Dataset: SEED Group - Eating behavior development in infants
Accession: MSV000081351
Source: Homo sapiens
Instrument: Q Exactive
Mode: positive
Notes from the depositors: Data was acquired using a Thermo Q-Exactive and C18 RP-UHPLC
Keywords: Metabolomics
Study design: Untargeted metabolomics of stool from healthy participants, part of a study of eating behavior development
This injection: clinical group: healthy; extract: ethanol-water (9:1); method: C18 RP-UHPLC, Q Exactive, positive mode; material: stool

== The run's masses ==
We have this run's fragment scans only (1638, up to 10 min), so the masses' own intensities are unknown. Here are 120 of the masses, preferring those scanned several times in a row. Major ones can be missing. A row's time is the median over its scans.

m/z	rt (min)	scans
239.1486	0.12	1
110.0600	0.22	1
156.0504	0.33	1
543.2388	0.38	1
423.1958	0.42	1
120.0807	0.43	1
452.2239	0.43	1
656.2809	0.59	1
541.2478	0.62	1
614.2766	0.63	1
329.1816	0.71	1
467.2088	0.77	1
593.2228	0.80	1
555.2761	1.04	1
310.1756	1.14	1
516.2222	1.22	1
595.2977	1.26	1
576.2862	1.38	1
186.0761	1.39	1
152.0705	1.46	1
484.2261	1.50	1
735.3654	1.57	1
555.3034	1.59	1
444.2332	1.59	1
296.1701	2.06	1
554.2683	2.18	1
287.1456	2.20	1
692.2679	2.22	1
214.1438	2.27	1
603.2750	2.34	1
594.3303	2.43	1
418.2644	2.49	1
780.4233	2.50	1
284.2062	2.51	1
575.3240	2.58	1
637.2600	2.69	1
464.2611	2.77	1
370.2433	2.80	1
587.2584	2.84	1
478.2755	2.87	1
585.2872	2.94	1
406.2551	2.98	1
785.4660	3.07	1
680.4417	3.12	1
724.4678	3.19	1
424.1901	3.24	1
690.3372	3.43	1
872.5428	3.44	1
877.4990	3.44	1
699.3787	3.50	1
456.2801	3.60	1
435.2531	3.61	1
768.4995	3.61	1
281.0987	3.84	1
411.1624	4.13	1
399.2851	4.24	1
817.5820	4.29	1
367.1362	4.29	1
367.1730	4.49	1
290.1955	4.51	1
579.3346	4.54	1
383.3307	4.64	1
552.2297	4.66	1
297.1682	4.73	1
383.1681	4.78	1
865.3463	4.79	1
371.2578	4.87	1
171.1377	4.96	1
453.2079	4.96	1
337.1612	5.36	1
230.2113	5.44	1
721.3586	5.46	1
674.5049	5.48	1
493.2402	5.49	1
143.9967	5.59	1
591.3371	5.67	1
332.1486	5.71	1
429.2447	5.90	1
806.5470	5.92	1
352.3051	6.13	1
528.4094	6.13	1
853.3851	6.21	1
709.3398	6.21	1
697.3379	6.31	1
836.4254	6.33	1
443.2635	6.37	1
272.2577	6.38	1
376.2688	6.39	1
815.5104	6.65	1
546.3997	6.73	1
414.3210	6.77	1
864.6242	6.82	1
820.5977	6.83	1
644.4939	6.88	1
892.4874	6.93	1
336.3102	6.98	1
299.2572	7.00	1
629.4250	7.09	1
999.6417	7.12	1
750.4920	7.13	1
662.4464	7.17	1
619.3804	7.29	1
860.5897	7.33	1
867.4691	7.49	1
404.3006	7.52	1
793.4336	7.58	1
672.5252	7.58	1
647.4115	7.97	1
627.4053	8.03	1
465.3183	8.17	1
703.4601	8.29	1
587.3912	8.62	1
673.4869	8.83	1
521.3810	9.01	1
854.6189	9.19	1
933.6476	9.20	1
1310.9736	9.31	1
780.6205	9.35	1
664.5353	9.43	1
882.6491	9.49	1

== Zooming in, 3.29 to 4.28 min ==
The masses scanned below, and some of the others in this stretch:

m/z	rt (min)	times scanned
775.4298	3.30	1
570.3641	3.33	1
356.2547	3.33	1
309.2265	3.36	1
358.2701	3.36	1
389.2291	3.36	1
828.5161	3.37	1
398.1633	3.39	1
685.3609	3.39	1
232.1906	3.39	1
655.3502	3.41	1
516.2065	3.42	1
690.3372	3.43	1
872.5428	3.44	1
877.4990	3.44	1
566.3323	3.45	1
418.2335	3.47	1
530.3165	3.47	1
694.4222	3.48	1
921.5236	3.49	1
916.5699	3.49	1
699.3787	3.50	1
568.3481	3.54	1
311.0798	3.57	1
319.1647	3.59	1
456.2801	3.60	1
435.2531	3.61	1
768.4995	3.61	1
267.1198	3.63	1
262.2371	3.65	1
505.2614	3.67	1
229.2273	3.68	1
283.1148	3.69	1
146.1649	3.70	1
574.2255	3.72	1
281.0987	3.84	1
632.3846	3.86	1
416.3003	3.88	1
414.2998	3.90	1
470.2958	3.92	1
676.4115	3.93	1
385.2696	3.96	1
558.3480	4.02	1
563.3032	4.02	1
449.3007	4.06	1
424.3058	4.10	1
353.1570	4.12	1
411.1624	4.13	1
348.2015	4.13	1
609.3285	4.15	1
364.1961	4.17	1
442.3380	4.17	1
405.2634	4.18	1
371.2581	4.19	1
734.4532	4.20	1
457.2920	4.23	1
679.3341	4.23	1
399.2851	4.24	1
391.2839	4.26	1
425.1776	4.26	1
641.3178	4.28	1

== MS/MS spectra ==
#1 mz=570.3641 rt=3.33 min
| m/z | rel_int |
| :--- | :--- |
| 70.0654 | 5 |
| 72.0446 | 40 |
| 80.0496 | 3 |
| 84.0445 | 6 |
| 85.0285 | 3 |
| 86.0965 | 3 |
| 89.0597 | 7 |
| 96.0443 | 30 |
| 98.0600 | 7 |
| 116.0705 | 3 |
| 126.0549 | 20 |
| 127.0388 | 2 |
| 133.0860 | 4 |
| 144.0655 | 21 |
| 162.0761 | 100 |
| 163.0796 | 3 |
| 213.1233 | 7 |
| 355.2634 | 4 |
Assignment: Ion C30H52NO9+, likely [M+H]+ of C30H51NO9; structure open. (p = 0.95).
Peaks:
- 162.0761 C6H12NO4+
- 144.0655 C6H10NO3+
- 126.0549 C6H8NO2+
- 98.0600 C5H8NO+
- 96.0443 C5H6NO+
- 89.0597 C4H9O2+
- 84.0445 C4H6NO+
- 72.0446 C3H6NO+
- 70.0654 C4H8N+

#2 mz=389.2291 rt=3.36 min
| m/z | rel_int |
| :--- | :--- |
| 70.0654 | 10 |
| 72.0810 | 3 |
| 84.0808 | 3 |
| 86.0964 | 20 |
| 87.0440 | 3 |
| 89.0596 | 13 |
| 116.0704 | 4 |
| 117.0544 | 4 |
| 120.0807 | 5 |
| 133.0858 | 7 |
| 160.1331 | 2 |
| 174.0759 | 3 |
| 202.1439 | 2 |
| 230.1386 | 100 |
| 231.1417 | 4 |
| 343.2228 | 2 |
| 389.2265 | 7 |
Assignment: Ranked ion formulas (unconfirmed): C18H33N2O7+, score 0.72. Top candidate: [M+H]+ of C18H32N2O7. If C18H33N2O7+: fragment formulas: 230.1386 C11H20NO4+, 120.0807 C8H10N+, 116.0704 C5H10NO2+, 89.0596 C4H9O2+, 86.0964 C5H12N+, 70.0654 C4H8N+.

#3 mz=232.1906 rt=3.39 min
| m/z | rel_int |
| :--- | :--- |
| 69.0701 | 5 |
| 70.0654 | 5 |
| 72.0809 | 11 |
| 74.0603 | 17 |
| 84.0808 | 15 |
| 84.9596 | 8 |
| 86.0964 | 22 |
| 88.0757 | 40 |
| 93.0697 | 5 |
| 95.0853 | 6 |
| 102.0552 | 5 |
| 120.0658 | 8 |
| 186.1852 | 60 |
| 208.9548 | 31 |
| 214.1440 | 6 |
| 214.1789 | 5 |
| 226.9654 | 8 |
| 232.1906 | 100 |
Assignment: Ion C12H26NO3+, likely [M+H]+ of C12H25NO3; structure open. (p = 0.97). Class: Carboxylic acids and derivatives.
Peaks:
- 232.1906 C12H26NO3+ (precursor)
- 186.1852 C11H24NO+
- 120.0658 C4H10NO3+
- 102.0552 C4H8NO2+
- 95.0853 C7H11+
- 93.0697 C7H9+
- 88.0757 C4H10NO+
- 86.0964 C5H12N+
- 84.0808 C5H10N+
- 74.0603 C3H8NO+
- 72.0809 C4H10N+
- 70.0654 C4H8N+
- 69.0701 C5H9+

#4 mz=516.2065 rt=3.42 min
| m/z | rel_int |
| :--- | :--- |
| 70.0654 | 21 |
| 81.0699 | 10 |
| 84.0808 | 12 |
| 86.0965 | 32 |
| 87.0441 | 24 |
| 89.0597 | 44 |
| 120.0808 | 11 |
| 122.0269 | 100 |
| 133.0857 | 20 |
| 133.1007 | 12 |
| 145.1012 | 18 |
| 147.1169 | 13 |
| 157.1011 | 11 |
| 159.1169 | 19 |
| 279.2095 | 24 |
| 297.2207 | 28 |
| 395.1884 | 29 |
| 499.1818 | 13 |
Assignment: Ion formula probably C24H38NO7S2+. (p = 0.71).
Chance of each structure for C24H37NO7S2 [M+H]+:
- CC(=O)C1C(SCC(N)C(=O)O)CC2C3CC=C4CC(OS(=O)(=O)O)CCC4(C)C3CCC21C (in silico), p=15%
- none of these, p=85%
Peaks:
- 499.1818 C24H35O7S2+
- 395.1884 C21H31O5S+
- 297.2207 C21H29O+
- 159.1169 C12H15+
- 157.1011 C12H13+
- 147.1169 C11H15+
- 145.1012 C11H13+
- 122.0269 C3H8NO2S+
- 120.0808 C8H10N+
- 87.0441 C4H7O2+
- 86.0965 C5H12N+
- 84.0808 C5H10N+
- 81.0699 C6H9+
- 70.0654 C4H8N+

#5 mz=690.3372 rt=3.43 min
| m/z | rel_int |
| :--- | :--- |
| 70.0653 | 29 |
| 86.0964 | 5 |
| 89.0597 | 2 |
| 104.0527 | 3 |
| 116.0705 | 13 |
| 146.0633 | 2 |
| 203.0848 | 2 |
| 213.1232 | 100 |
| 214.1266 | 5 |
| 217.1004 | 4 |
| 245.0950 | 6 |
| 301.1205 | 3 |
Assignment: The ion is C30H52N5O11S+. (p = 0.91).
Peaks:
- 213.1232 C10H17N2O3+
- 116.0705 C5H10NO2+
- 86.0964 C5H12N+
- 70.0653 C4H8N+

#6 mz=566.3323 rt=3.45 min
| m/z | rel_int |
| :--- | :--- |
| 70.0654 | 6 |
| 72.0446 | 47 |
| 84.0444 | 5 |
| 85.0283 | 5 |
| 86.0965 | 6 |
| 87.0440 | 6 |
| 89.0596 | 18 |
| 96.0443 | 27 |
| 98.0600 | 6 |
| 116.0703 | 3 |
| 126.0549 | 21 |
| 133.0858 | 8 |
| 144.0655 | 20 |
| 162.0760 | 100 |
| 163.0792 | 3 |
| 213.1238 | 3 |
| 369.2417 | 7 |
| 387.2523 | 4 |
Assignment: Ranked ion formulas (unconfirmed): C30H48NO9+, score 0.85. If C30H48NO9+: assigned product ions: 387.2523 C24H35O4+, 369.2417 C24H33O3+, 162.0760 C6H12NO4+, 89.0596 C4H9O2+, 87.0440 C4H7O2+, 85.0283 C4H5O2+.

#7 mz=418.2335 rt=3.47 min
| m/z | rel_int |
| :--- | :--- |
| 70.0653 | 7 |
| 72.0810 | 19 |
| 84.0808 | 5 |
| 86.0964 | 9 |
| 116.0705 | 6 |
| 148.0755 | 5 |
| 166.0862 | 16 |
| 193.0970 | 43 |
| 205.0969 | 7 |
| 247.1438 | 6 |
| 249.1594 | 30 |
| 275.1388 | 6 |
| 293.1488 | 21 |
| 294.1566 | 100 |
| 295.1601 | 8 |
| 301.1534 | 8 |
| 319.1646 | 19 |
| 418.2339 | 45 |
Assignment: Formula C22H31N3O5 ([M+H]+), rings plus double bonds: 9. No structure assigned.
Peaks:
- 418.2339 C22H32N3O5+ (precursor)
- 319.1646 C17H23N2O4+
- 294.1566 C15H22N2O4+•
- 293.1488 C15H21N2O4+
- 275.1388 C15H19N2O3+
- 249.1594 C14H21N2O2+
- 247.1438 C14H19N2O2+
- 205.0969 C11H13N2O2+
- 193.0970 C10H13N2O2+
- 166.0862 C9H12NO2+
- 148.0755 C9H10NO+
- 116.0705 C5H10NO2+
- 86.0964 C5H12N+
- 84.0808 C5H10N+
- 72.0810 C4H10N+
- 70.0653 C4H8N+

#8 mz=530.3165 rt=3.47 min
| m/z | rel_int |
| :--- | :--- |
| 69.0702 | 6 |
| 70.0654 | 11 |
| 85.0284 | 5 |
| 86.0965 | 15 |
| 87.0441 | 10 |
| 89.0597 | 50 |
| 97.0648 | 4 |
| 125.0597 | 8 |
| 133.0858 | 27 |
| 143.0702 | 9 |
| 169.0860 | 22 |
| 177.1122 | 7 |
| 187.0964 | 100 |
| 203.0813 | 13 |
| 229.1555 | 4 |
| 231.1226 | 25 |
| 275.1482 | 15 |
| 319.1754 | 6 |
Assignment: Ion C23H48NO12+, likely [M+NH4]+ of C23H44O12; structure open. (p = 0.94).
Chance of each structure for C23H44O12 [M+NH4]+:
- O=C(O)CCCCCC(=O)OCCOCCOCCOCCOCCOCCOCCOCCO (in silico), p=16%
- none of these, p=84%
Peaks:
- 275.1482 C13H23O6+
- 231.1226 C11H19O5+
- 187.0964 C9H15O4+
- 177.1122 C8H17O4+
- 169.0860 C9H13O3+
- 143.0702 C7H11O3+
- 125.0597 C7H9O2+
- 97.0648 C6H9O+
- 89.0597 C4H9O2+
- 87.0441 C4H7O2+
- 85.0284 C4H5O2+
- 69.0702 C5H9+

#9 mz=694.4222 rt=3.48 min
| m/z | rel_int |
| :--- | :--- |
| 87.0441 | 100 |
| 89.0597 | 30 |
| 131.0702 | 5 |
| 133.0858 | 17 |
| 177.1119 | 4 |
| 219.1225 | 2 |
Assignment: Ion C30H64NO16+, likely [M+NH4]+ of C30H60O16; structure open. (p = 0.98). Class: Organooxygen compounds.
Chance of each structure for C30H60O16 [M+NH4]+:
- CC(=O)OCCOCCOCCOCCOCCOCCOCCOCCOCCOCCOCCOCCOCCOCCO (in silico), p=18%
- none of these, p=82%
Peaks:
- 131.0702 C6H11O3+
- 89.0597 C4H9O2+
- 87.0441 C4H7O2+

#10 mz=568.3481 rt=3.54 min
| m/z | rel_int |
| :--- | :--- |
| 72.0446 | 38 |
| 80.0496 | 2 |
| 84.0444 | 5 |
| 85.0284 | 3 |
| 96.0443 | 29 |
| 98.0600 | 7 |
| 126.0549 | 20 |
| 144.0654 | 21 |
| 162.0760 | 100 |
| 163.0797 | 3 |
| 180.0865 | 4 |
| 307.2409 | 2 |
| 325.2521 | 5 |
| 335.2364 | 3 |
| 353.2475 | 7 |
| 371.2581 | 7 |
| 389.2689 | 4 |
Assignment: Ranked ion formulas (unconfirmed): C30H50NO9+, score 0.81. If C30H50NO9+: peaks explained: 371.2581 C24H35O3+, 325.2521 C23H33O+, 162.0760 C6H12NO4+, 144.0654 C6H10NO3+, 126.0549 C6H8NO2+, 98.0600 C5H8NO+, 96.0443 C5H6NO+, 84.0444 C4H6NO+, 72.0446 C3H6NO+.

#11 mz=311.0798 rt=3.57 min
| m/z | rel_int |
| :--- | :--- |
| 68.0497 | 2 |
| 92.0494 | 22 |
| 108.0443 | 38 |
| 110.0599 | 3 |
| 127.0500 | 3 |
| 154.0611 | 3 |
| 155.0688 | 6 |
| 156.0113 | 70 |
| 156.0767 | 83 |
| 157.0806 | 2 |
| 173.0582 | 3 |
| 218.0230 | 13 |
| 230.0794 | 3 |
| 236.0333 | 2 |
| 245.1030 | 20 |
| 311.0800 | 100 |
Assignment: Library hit: Sulfadimethoxine; C12H14N4O4S; [M+H]+; O=S(=O)(Nc1cc(OC)nc(OC)n1)c1ccc(N)cc1. The spectrum does not separate it from Sulfadoxine (COc1ncnc(NS(=O)(=O)c2ccc(N)cc2)c1OC). (Benzene and substituted derivatives).
Peaks:
- 311.0800 C12H15N4O4S+ (precursor)
- 245.1030 C12H13N4O2+
- 218.0230 C6H8N3O4S+
- 156.0767 C6H10N3O2+
- 156.0113 C6H6NO2S+
- 154.0611 C6H8N3O2+
- 127.0500 C5H7N2O2+
- 110.0599 C6H8NO+
- 108.0443 C6H6NO+
- 92.0494 C6H6N+

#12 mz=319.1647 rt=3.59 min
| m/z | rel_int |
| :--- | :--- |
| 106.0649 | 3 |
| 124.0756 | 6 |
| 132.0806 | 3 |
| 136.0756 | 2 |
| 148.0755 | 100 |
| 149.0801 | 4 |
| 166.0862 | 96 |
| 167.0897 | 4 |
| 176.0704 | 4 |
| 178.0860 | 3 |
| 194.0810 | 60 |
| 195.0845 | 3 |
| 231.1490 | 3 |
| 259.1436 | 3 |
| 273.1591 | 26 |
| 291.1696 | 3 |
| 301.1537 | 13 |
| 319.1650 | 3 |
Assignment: Ion C17H23N2O4+, likely [M+H]+ of C17H22N2O4; structure open. (p = 0.86).
Peaks:
- 319.1650 C17H23N2O4+ (precursor)
- 301.1537 C17H21N2O3+
- 273.1591 C16H21N2O2+
- 194.0810 C10H12NO3+
- 176.0704 C10H10NO2+
- 166.0862 C9H12NO2+
- 148.0755 C9H10NO+
- 124.0756 C7H10NO+

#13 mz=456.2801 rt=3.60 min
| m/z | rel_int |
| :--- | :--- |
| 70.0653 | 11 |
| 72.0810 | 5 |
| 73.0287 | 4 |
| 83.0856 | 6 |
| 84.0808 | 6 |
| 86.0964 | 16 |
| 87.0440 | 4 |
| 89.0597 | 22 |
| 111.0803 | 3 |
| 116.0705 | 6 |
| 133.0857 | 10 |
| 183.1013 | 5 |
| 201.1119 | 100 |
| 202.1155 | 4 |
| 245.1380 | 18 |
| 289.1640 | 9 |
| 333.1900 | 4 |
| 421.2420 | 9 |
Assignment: Ion C20H42NO10+, likely [M+NH4]+ of C20H38O10; structure open. (p = 0.94).
Chance of each structure for C20H38O10 [M+NH4]+:
- O=C(O)CCCCCCC(=O)OCCOCCOCCOCCOCCOCCO (in silico), p=18%
- none of these, p=82%
Peaks:
- 421.2420 C20H37O9+
- 245.1380 C12H21O5+
- 201.1119 C10H17O4+
- 183.1013 C10H15O3+
- 89.0597 C4H9O2+
- 87.0440 C4H7O2+
- 83.0856 C6H11+

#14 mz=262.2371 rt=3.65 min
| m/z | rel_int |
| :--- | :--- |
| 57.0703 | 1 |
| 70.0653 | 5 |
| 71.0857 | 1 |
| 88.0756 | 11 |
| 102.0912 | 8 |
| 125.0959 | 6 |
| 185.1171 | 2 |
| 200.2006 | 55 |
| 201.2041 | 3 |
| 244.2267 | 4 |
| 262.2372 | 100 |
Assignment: The ion is C14H32NO3+. (p = 1.00). Class: Organonitrogen compounds.
Peaks:
- 262.2372 C14H32NO3+ (precursor)
- 244.2267 C14H30NO2+
- 200.2006 C12H26NO+
- 125.0959 C8H13O+
- 102.0912 C5H12NO+
- 88.0756 C4H10NO+
- 70.0653 C4H8N+

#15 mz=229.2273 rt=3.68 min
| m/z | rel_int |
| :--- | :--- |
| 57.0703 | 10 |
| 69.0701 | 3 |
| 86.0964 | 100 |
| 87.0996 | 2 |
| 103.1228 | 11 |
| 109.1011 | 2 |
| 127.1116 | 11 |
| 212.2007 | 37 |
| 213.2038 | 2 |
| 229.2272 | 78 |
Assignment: [M+H]+ of C13H28N2O; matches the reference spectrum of CCCCCCCC(=O)NCCCCCN.
Peaks:
- 229.2272 C13H29N2O+ (precursor)
- 212.2007 C13H26NO+
- 127.1116 C8H15O+ (*C(=O)CCCCCCC)
- 109.1011 C8H13+
- 103.1228 C5H15N2+ (*NCCCCCN)
- 86.0964 C5H12N+ (*CCCCCN)
- 69.0701 C5H9+
- 57.0703 C4H9+ (*CCCC)

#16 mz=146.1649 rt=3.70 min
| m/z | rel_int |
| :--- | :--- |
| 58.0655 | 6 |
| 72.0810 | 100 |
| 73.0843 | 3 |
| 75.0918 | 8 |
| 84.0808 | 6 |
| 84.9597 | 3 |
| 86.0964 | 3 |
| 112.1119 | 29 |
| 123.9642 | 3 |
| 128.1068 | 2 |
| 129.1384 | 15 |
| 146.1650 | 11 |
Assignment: [M+H]+ of spermidine (C7H19N3); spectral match. C(CCN)NCCCCN.
Peaks:
- 146.1650 C7H20N3+ (precursor)
- 129.1384 C7H17N2+
- 75.0918 C3H11N2+
- 72.0810 C4H10N+ (*CCCCN)
- 58.0655 C3H8N+

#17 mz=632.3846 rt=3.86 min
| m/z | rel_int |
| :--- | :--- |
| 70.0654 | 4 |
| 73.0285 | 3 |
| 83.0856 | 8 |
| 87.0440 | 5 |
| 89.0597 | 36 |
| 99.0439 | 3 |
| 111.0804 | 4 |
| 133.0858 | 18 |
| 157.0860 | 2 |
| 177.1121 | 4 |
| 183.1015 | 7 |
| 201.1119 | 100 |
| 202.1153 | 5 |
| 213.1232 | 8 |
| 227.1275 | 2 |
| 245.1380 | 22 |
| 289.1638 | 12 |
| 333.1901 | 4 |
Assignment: Ion C28H58NO14+, likely [M+NH4]+ of C28H54O14; structure open. (p = 0.99).
Chance of each structure for C28H54O14 [M+NH4]+:
- O=C(CCCCCCC(=O)OCCOCCOCCOCCOCCO)OCCOCCOCCOCCOCCO (in silico), p=13%
- O=C(O)CCCCCCC(=O)OCCOCCOCCOCCOCCOCCOCCOCCOCCOCCO (in silico), p=6%
- none of these, p=81%
Peaks:
- 333.1901 C16H29O7+
- 289.1638 C14H25O6+
- 245.1380 C12H21O5+
- 201.1119 C10H17O4+
- 183.1015 C10H15O3+
- 177.1121 C8H17O4+
- 111.0804 C7H11O+
- 89.0597 C4H9O2+
- 87.0440 C4H7O2+
- 83.0856 C6H11+

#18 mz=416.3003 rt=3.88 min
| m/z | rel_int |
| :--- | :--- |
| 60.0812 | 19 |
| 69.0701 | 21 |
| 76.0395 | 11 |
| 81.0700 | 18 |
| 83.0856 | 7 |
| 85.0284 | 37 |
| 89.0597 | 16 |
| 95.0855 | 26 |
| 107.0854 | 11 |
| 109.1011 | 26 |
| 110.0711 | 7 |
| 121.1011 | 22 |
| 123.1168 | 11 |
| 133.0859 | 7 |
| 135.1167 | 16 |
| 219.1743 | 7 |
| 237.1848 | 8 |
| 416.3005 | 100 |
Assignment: acylcarnitine; CAR 15:1;O2; C22H41NO6; [M+H]+.
Peaks:
- 416.3005 C22H42NO6+ (precursor)
- 237.1848 C15H25O2+
- 219.1743 C15H23O+
- 135.1167 C10H15+
- 123.1168 C9H15+
- 121.1011 C9H13+
- 109.1011 C8H13+
- 107.0854 C8H11+
- 95.0855 C7H11+
- 85.0284 C4H5O2+
- 83.0856 C6H11+
- 81.0700 C6H9+
- 76.0395 C2H6NO2+
- 69.0701 C5H9+
- 60.0812 C3H10N+

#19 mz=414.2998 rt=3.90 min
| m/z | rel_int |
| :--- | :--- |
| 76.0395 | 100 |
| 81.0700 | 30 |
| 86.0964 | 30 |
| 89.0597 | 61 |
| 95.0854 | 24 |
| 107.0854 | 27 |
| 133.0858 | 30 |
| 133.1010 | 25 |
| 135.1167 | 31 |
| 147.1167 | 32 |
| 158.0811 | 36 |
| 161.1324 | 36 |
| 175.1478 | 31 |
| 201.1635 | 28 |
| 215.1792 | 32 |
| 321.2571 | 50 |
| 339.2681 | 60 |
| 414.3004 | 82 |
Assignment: [M+H-2H2O]+ of Glycoursodeoxycholic acid (C26H43NO5); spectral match. CC(CCC(=O)NCC(=O)O)C1CCC2C3C(O)CC4CC(O)CCC4(C)C3CCC12C Isomers are not excluded.
Peaks:
- 414.3004 C26H40NO3+ (precursor)
- 339.2681 C24H35O+
- 321.2571 C24H33+
- 215.1792 C16H23+
- 201.1635 C15H21+
- 175.1478 C13H19+
- 161.1324 C12H17+
- 158.0811 C7H12NO3+ (*C(C)CCC(=O)NCC(=O)O)
- 147.1167 C11H15+
- 135.1167 C10H15+
- 107.0854 C8H11+
- 95.0854 C7H11+
- 81.0700 C6H9+
- 76.0395 C2H6NO2+

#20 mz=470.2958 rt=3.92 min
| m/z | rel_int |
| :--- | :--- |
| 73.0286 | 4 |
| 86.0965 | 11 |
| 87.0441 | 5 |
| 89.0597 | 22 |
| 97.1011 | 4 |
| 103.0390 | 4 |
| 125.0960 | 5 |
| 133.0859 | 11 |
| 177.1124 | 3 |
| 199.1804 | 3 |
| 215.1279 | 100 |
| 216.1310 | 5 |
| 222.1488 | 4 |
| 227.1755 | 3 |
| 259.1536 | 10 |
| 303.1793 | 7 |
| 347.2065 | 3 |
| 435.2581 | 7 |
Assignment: Ion C21H44NO10+, likely [M+NH4]+ of C21H40O10; structure open. (p = 0.93).
Chance of each structure for C21H40O10 [M+NH4]+:
- O=C(O)CCCCCCCC(=O)OCCOCCOCCOCCOCCOCCO (in silico), p=19%
- none of these, p=81%
Peaks:
- 435.2581 C21H39O9+
- 215.1279 C11H19O4+
- 125.0960 C8H13O+
- 103.0390 C4H7O3+
- 89.0597 C4H9O2+
- 87.0441 C4H7O2+

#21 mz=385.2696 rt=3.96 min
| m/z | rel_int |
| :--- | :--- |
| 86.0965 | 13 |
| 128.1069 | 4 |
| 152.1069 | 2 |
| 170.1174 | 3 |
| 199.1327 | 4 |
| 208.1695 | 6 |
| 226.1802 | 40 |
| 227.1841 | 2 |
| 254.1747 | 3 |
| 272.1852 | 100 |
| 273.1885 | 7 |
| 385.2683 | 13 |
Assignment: Ion formula probably C20H37N2O5+. (p = 0.51).
Peaks:
- 385.2683 C20H37N2O5+ (precursor)
- 272.1852 C14H26NO4+
- 226.1802 C13H24NO2+
- 208.1695 C13H22NO+
- 86.0965 C5H12N+

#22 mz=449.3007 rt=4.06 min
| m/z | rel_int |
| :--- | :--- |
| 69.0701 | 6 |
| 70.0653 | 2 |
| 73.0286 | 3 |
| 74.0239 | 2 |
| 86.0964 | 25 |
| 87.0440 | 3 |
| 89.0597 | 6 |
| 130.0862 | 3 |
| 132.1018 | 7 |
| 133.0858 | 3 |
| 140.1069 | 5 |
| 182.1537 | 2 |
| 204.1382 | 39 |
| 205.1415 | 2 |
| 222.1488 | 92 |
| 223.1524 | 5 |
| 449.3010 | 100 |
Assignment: Ion formula probably C25H41N2O5+. (p = 0.51).
Peaks:
- 449.3010 C25H41N2O5+ (precursor)
- 222.1488 C13H20NO2+
- 204.1382 C13H18NO+
- 140.1069 C8H14NO+
- 132.1018 C6H14NO2+
- 86.0964 C5H12N+
- 69.0701 C5H9+

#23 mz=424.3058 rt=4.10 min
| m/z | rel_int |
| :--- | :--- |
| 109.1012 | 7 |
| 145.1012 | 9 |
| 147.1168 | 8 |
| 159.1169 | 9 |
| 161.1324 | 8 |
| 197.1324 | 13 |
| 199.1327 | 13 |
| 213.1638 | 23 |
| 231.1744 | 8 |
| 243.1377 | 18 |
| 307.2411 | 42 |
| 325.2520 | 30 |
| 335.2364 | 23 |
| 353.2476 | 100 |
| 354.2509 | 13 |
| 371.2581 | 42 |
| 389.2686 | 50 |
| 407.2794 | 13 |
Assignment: [M+NH4]+ of C24H38O5: 3-alpha-7-beta-12-keto, CC(CCC(=O)O)C1CCC2C3C(O)CC4CC(O)CCC4(C)C3CC(=O)C12C, or an isomer much like it. (p = 0.93). Class: Steroids and steroid derivatives.
Chance of each structure for C24H38O5 [M+NH4]+:
- 3-alpha-7-beta-12-keto, CC(CCC(=O)O)C1CCC2C3C(O)CC4CC(O)CCC4(C)C3CC(=O)C12C, p=39%
- none of these, p=61%
Peaks:
- 407.2794 C24H39O5+
- 389.2686 C24H37O4+
- 371.2581 C24H35O3+
- 353.2476 C24H33O2+
- 335.2364 C24H31O+
- 325.2520 C23H33O+
- 307.2411 C23H31+
- 231.1744 C16H23O+
- 213.1638 C16H21+
- 199.1327 C11H19O3+
- 197.1324 C15H17+
- 161.1324 C12H17+
- 159.1169 C12H15+
- 147.1168 C11H15+
- 145.1012 C11H13+
- 109.1012 C8H13+

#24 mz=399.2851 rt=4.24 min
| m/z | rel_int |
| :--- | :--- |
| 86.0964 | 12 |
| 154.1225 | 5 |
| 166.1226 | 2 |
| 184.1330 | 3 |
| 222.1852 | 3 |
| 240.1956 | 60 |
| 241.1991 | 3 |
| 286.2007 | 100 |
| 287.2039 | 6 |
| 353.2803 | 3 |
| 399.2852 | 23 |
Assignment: Ion formula probably C21H39N2O5+. (p = 0.57).
Peaks:
- 399.2852 C21H39N2O5+ (precursor)
- 286.2007 C15H28NO4+
- 240.1956 C14H26NO2+
- 154.1225 C9H16NO+
- 86.0964 C5H12N+

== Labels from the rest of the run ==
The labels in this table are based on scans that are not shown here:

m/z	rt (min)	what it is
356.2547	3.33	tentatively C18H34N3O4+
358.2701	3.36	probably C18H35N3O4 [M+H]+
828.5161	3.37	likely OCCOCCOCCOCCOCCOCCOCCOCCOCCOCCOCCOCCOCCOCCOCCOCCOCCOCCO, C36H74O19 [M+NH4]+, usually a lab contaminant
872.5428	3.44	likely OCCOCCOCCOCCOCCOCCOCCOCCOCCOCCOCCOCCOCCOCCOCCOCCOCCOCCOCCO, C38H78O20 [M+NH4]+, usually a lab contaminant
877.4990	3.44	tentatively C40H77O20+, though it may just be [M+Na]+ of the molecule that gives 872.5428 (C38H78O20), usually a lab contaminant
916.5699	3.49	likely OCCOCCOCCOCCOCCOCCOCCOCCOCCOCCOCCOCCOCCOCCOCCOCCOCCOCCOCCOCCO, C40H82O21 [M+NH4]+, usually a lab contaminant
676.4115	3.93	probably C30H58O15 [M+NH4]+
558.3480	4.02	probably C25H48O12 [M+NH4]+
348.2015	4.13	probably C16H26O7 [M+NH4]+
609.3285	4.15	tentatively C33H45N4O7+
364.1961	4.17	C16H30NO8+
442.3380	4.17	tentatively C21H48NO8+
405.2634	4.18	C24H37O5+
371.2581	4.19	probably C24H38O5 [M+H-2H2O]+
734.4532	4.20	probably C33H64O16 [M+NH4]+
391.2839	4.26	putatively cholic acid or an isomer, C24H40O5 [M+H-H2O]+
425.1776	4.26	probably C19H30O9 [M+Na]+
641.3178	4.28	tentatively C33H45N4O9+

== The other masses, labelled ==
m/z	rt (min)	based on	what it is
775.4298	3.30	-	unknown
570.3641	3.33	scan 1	probably C30H51NO9 [M+H]+
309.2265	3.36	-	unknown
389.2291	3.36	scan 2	unknown
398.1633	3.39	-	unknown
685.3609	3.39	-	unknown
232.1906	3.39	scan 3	probably C12H25NO3 [M+H]+
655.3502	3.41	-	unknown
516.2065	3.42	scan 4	tentatively C24H38NO7S2+
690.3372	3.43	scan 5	C30H52N5O11S+
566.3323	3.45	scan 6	unknown
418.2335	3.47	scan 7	probably C22H31N3O5 [M+H]+
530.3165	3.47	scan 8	probably C23H44O12 [M+NH4]+
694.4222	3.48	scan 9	probably C30H60O16 [M+NH4]+
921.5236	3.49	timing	probably [M+Na]+ of the molecule that gives 916.5699 (C40H82O21), usually a lab contaminant
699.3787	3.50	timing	probably [M+Na]+ of the molecule that gives 694.4222 (C30H60O16)
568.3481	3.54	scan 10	unknown
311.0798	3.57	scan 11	putatively Sulfadimethoxine or an isomer, C12H14N4O4S [M+H]+, often an added standard
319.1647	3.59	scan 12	probably C17H22N2O4 [M+H]+
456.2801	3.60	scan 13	probably C20H38O10 [M+NH4]+
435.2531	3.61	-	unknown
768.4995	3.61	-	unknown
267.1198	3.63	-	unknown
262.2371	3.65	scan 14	C14H32NO3+
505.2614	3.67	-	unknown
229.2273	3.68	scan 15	putatively CCCCCCCC(=O)NCCCCCN, C13H28N2O [M+H]+
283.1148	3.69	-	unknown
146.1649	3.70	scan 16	putatively spermidine, C7H19N3 [M+H]+
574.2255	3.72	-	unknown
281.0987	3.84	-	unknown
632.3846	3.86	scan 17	probably C28H54O14 [M+NH4]+
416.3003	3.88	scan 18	CAR 15:1;O2, C22H41NO6 [M+H]+
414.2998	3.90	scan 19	putatively Glycoursodeoxycholic acid, C26H43NO5 [M+H-2H2O]+
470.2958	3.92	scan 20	probably C21H40O10 [M+NH4]+
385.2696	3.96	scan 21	tentatively C20H37N2O5+
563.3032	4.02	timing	probably [M+Na]+ of the molecule that gives 558.3480 (C25H48O12)
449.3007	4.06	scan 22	tentatively C25H41N2O5+
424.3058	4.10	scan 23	3-alpha-7-beta-12-keto or an isomer, C24H38O5 [M+NH4]+
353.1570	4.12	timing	probably [M+Na]+ of the molecule that gives 348.2015 (C16H26O7)
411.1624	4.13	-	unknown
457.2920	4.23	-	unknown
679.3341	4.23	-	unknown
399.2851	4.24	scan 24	tentatively C21H39N2O5+

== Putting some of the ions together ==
- At 3.48 min, 2 masses probably come from one molecule, C30H60O16: 694.4222 [M+NH4]+ and 699.3787 [M+Na]+.
- At 3.49 min, 2 masses probably come from one molecule, likely OCCOCCOCCOCCOCCOCCOCCOCCOCCOCCOCCOCCOCCOCCOCCOCCOCCOCCOCCOCCO (C40H82O21), usually a lab contaminant: 916.5699 [M+NH4]+ and 921.5236 [M+Na]+.
- At 4.02 min, 2 masses probably come from one molecule, C25H48O12: 558.3480 [M+NH4]+ and 563.3032 [M+Na]+.
- At 4.13 min, 2 masses probably come from one molecule, C16H26O7: 348.2015 [M+NH4]+ and 353.1570 [M+Na]+.